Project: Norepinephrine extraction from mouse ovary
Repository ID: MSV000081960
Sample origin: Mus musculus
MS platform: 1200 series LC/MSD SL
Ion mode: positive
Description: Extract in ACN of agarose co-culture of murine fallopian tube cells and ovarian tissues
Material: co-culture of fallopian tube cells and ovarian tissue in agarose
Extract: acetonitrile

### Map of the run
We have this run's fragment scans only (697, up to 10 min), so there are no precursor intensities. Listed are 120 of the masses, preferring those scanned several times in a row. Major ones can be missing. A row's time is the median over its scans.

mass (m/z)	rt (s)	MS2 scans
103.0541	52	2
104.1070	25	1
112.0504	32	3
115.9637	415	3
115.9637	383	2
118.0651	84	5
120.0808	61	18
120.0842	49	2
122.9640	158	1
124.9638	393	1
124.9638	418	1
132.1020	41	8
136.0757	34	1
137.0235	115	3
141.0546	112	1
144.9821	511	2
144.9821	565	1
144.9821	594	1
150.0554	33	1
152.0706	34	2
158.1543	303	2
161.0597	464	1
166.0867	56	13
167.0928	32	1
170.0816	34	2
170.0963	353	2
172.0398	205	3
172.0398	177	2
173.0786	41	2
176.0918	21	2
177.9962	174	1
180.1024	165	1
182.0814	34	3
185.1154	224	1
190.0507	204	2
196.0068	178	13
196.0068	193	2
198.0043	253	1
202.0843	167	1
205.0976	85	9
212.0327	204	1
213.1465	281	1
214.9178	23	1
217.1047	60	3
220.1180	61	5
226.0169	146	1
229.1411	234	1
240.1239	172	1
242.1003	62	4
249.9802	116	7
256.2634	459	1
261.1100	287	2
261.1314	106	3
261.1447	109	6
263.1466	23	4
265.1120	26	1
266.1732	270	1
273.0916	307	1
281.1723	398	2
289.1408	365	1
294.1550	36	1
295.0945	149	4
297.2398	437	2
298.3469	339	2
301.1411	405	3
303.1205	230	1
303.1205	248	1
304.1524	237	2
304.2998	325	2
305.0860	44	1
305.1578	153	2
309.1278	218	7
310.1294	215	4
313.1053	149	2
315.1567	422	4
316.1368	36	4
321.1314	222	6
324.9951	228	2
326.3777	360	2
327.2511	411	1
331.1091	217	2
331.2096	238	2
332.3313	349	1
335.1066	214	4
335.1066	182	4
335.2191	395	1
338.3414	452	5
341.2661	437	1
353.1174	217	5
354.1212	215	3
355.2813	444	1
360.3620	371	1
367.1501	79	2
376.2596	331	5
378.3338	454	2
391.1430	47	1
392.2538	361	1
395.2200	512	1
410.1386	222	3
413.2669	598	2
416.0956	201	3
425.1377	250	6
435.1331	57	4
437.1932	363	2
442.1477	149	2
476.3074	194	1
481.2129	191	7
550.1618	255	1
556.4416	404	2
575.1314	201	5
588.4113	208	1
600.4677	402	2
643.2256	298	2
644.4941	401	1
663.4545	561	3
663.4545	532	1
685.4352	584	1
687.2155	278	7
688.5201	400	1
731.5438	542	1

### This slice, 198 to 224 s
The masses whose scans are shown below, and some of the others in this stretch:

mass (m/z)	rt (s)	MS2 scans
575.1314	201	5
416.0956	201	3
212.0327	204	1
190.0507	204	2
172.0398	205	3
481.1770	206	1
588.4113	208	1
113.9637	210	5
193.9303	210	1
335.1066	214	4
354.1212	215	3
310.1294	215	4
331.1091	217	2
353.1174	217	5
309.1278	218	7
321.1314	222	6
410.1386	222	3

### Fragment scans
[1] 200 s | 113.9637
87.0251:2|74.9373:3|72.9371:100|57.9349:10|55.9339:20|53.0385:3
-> Likely inorganic or metal-containing ion.

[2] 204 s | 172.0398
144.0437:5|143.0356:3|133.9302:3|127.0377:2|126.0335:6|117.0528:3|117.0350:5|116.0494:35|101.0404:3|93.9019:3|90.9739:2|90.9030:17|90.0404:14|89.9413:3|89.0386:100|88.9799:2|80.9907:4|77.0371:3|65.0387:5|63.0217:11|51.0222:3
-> Composition C10H6NO2+; not identified further.
Peaks:
  63.0217 = C5H3+
  89.0386 = C7H5+ (loss of C3HNO2)
  116.0494 = C8H6N+ (loss of C2O2)
  144.0437 = C9H6NO+ (loss of CO)

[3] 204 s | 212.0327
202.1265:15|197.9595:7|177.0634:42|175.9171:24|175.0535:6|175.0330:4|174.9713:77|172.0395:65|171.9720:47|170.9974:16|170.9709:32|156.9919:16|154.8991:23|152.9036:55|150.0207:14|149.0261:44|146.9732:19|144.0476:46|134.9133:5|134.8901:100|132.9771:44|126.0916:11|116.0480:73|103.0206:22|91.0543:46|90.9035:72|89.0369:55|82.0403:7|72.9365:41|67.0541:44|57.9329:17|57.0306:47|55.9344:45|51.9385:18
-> Composition C10H7NNaO3+; not identified further. This ion alone may not settle the call. Some main peaks are unassigned, so the spectrum may be mixed.

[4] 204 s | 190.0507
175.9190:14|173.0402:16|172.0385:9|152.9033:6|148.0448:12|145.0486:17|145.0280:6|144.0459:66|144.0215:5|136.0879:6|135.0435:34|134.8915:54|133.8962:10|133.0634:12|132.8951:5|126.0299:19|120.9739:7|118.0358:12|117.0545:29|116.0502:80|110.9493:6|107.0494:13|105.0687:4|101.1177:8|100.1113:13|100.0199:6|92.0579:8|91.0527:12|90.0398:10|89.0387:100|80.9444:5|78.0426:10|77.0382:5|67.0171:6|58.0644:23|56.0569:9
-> Likely formula C10H7NO3 ([M+H]+, ion C10H8NO3+).

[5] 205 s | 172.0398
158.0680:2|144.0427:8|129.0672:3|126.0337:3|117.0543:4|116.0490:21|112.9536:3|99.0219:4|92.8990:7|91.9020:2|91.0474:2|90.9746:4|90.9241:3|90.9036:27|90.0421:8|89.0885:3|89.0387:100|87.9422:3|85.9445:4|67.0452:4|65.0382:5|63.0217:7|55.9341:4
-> Comes out with scan 4, and the two masses fit one molecule, C10H7NO3, as [M+H]+ there and [M+H-H2O]+ here. The ion is then C10H6NO2+.
Peaks:
  89.0387 = C7H5+ (loss of C3HNO2)
  116.0490 = C8H6N+ (loss of C2O2)

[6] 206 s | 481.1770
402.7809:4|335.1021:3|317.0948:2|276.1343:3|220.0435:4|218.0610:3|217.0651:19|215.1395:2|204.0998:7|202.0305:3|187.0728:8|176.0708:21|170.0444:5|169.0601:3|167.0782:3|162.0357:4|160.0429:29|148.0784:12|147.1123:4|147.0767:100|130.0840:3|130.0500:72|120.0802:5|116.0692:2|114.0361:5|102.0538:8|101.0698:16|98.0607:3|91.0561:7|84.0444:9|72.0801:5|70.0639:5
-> Likely formula C21H28N4O7S ([M+H]+, ion C21H29N4O7S+).
Peaks:
  70.0639 = C4H8N+
  72.0801 = C4H10N+
  84.0444 = C4H6NO+
  101.0698 = C4H9N2O+
  102.0538 = C4H8NO2+
  114.0361 = C5H8NS+
  120.0802 = C8H10N+
  130.0500 = C5H8NO3+
  147.0767 = C5H11N2O3+
  147.1123 = C6H15N2O2+
  160.0429 = C6H10NO2S+
  170.0444 = C7H8NO4+
  176.0708 = C10H10NO2+
Chance of each structure for C21H28N4O7S [M+H]+:
  CC1(C)SC(C(NC(=O)Cc2ccccc2)C(=O)NC(CCC(N)=O)C(=O)O)NC1C(=O)O (in silico): 19%
  other: 81%

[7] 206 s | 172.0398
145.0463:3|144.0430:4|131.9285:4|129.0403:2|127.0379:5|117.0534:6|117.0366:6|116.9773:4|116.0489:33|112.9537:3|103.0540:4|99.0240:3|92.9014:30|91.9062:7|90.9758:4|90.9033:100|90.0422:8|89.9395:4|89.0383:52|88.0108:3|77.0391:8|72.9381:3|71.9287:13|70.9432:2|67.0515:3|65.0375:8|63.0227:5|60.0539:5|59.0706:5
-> Appears at about the same time as scan 4, and the two masses fit one molecule, C10H7NO3, as [M+H]+ there and [M+H-H2O]+ here. The ion is then C10H6NO2+.

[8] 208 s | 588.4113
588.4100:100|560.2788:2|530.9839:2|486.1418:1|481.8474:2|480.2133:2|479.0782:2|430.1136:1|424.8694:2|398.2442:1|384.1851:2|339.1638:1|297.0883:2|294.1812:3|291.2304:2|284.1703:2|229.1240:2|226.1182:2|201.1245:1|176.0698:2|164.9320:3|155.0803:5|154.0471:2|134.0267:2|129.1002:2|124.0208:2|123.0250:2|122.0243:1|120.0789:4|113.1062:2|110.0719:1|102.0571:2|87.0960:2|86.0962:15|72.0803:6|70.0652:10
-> By mass alone: 113.1062 C6H13N2+, 86.0962 C5H12N+, 72.0803 C4H10N+, 70.0652 C4H8N+. Commonly read as 86.0962 (leucine or isoleucine immonium), 70.0652 (proline immonium), though other structures fit.

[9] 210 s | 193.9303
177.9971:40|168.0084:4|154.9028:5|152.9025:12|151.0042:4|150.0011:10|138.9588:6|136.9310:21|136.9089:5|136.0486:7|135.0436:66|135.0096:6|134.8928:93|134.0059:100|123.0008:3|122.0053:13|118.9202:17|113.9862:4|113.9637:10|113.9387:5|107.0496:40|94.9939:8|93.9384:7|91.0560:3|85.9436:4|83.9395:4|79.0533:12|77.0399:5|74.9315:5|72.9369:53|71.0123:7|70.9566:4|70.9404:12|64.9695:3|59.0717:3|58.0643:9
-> No annotation.

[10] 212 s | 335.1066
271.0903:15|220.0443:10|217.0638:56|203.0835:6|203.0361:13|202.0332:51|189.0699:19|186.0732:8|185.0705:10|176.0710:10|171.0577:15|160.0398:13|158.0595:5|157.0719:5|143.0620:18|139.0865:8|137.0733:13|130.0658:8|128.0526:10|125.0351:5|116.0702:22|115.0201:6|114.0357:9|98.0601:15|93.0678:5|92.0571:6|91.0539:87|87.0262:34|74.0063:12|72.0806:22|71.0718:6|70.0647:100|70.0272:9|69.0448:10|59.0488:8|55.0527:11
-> Tentative: Penicillin G (C16H18N2O4S, [M+H]+), CC1(C)SC2C(NC(=O)Cc3ccccc3)C(=O)N2C1C(=O)O, or a close isomer.
Peaks:
  59.0488 = C3H7O+
  69.0448 = C3H5N2+
  70.0647 = C4H8N+
  72.0806 = C4H10N+
  74.0063 = C2H4NS+
  87.0262 = C4H7S+
  91.0539 = C7H7+
  98.0601 = C5H8NO+
  115.0201 = C5H7OS+
  116.0702 = C5H10NO2+
  125.0351 = C5H5N2O2+
  128.0526 = C6H10NS+
  130.0658 = C9H8N+
  137.0733 = C4H13N2OS+
  139.0865 = C7H11N2O+
  158.0595 = C10H8NO+
  160.0398 = C9H6NO2+
  171.0577 = C7H11N2OS+
  176.0710 = C10H10NO2+
  203.0835 = C8H15N2O2S+
  217.0638 = C8H13N2O3S+
  271.0903 = C15H15N2OS+ (loss of CH2O2 + H2O)

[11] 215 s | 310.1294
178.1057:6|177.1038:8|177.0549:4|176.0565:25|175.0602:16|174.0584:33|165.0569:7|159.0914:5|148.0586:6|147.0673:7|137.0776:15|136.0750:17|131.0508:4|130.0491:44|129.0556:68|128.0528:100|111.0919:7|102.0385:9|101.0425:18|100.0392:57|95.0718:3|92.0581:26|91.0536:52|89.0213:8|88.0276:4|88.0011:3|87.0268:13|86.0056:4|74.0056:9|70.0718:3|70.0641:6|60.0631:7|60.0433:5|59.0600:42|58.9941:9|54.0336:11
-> [M+H]+ of C15H20N2O3S; best candidate, uncertain: benzylpenilloic acid, CC1(C)SC(CNC(=O)Cc2ccccc2)NC1C(=O)O. The selected precursor is its M+1 isotope peak.

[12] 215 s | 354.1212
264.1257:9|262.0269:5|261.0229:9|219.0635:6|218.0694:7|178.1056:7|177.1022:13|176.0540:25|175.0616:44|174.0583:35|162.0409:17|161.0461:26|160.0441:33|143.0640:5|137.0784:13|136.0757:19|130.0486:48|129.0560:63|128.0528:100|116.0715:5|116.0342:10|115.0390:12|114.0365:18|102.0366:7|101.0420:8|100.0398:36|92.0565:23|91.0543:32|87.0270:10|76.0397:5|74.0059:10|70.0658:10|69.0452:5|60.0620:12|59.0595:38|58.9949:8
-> Ion formula probably C16H21N2O5S+. The selected precursor is its M+1 isotope peak.

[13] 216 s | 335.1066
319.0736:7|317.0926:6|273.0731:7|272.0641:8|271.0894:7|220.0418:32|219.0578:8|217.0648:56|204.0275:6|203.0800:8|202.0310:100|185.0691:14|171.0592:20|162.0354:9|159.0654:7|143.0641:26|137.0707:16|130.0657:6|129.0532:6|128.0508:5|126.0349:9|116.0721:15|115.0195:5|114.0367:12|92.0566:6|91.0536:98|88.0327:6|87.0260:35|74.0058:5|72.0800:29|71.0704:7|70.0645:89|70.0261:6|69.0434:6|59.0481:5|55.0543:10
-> Likely Penicillin G, CC1(C)SC2C(NC(=O)Cc3ccccc3)C(=O)N2C1C(=O)O or a close isomer (C16H18N2O4S, [M+H]+).
Peaks:
  55.0543 = C4H7+
  59.0481 = C3H7O+
  70.0645 = C4H8N+
  72.0800 = C4H10N+
  74.0058 = C2H4NS+
  87.0260 = C4H7S+
  91.0536 = C7H7+
  114.0367 = C5H8NS+
  130.0657 = C9H8N+
  137.0707 = C7H9N2O+
  143.0641 = C6H11N2S+
  159.0654 = C7H11O4+
  171.0592 = C7H11N2OS+
  185.0691 = C8H11NO4+•
  202.0310 = C11H8NOS+
  203.0800 = C11H11N2O2+
  204.0275 = C10H6NO4+
  217.0648 = C8H13N2O3S+
  219.0578 = C11H11N2OS+
  220.0418 = C11H10NO2S+
  271.0894 = C15H15N2OS+ (loss of CH2O2 + H2O)
  319.0736 = C15H15N2O4S+ (loss of CH4)
Chance of each structure for C16H18N2O4S [M+H]+:
  Penicillin G, CC1(C)SC2C(NC(=O)Cc3ccccc3)C(=O)N2C1C(=O)O: 42%
  CC(C)(S)C1C(=O)OC2C(NC(=O)Cc3ccccc3)C(=O)N21: 11%
  benzylpenicillenic acid, CC(C)(S)C(NC=C1N=C(Cc2ccccc2)OC1=O)C(=O)O: 8%
  CC1(C)SC2(NC(=O)Cc3ccccc3)CC(=O)N2C1C(=O)O: 5%
  benzylpenillic acid, CC1(C)SC2C(C(=O)O)N=C(Cc3ccccc3)N2C1C(=O)O: 4%
  other: 30%

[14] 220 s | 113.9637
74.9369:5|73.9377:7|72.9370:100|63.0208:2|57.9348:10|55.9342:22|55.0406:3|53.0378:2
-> Likely inorganic or metal-containing ion.

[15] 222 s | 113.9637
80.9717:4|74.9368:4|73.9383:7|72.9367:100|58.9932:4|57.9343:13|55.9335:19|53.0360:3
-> Likely inorganic or metal-containing ion.

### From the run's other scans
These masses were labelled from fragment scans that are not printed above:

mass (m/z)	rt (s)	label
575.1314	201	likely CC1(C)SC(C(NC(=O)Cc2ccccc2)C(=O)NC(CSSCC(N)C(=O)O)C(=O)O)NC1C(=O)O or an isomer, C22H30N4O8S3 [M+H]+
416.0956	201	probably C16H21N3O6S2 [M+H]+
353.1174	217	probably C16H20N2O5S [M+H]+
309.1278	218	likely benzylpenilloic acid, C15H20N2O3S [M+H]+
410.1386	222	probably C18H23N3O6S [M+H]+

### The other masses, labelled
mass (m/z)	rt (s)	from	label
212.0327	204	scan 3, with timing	probably [M+Na]+ of the molecule that gives 190.0507 (C10H7NO3)
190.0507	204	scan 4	probably C10H7NO3 [M+H]+
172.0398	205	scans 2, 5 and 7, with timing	probably [M+H-H2O]+ of the molecule that gives 190.0507 (C10H7NO3)
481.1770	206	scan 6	probably C21H28N4O7S [M+H]+
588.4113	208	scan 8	unknown
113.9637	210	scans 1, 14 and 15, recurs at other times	probably an inorganic or metal-containing ion (perhaps background, or a peak's tail)
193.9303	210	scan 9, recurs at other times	unknown (perhaps background, or a peak's tail)
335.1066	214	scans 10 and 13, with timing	likely Penicillin G or an isomer, C16H18N2O4S [M+H]+, though it may just be [M+H-H2O]+ of the molecule that gives 353.1174 (C16H20N2O5S)
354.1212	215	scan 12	perhaps an isotope peak of C16H21N2O5S+
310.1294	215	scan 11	perhaps an isotope peak of C15H21N2O3S+
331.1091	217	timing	probably [M+Na]+ of the molecule that gives 309.1278 (likely benzylpenilloic acid)
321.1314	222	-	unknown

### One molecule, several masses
- At 204 s, 3 masses probably come from one molecule, C10H7NO3: 190.0507 [M+H]+, 212.0327 [M+Na]+ and 172.0398 [M+H-H2O]+.
- At 218 s, 2 masses probably come from one molecule, likely benzylpenilloic acid (C15H20N2O3S): 309.1278 [M+H]+ and 331.1091 [M+Na]+.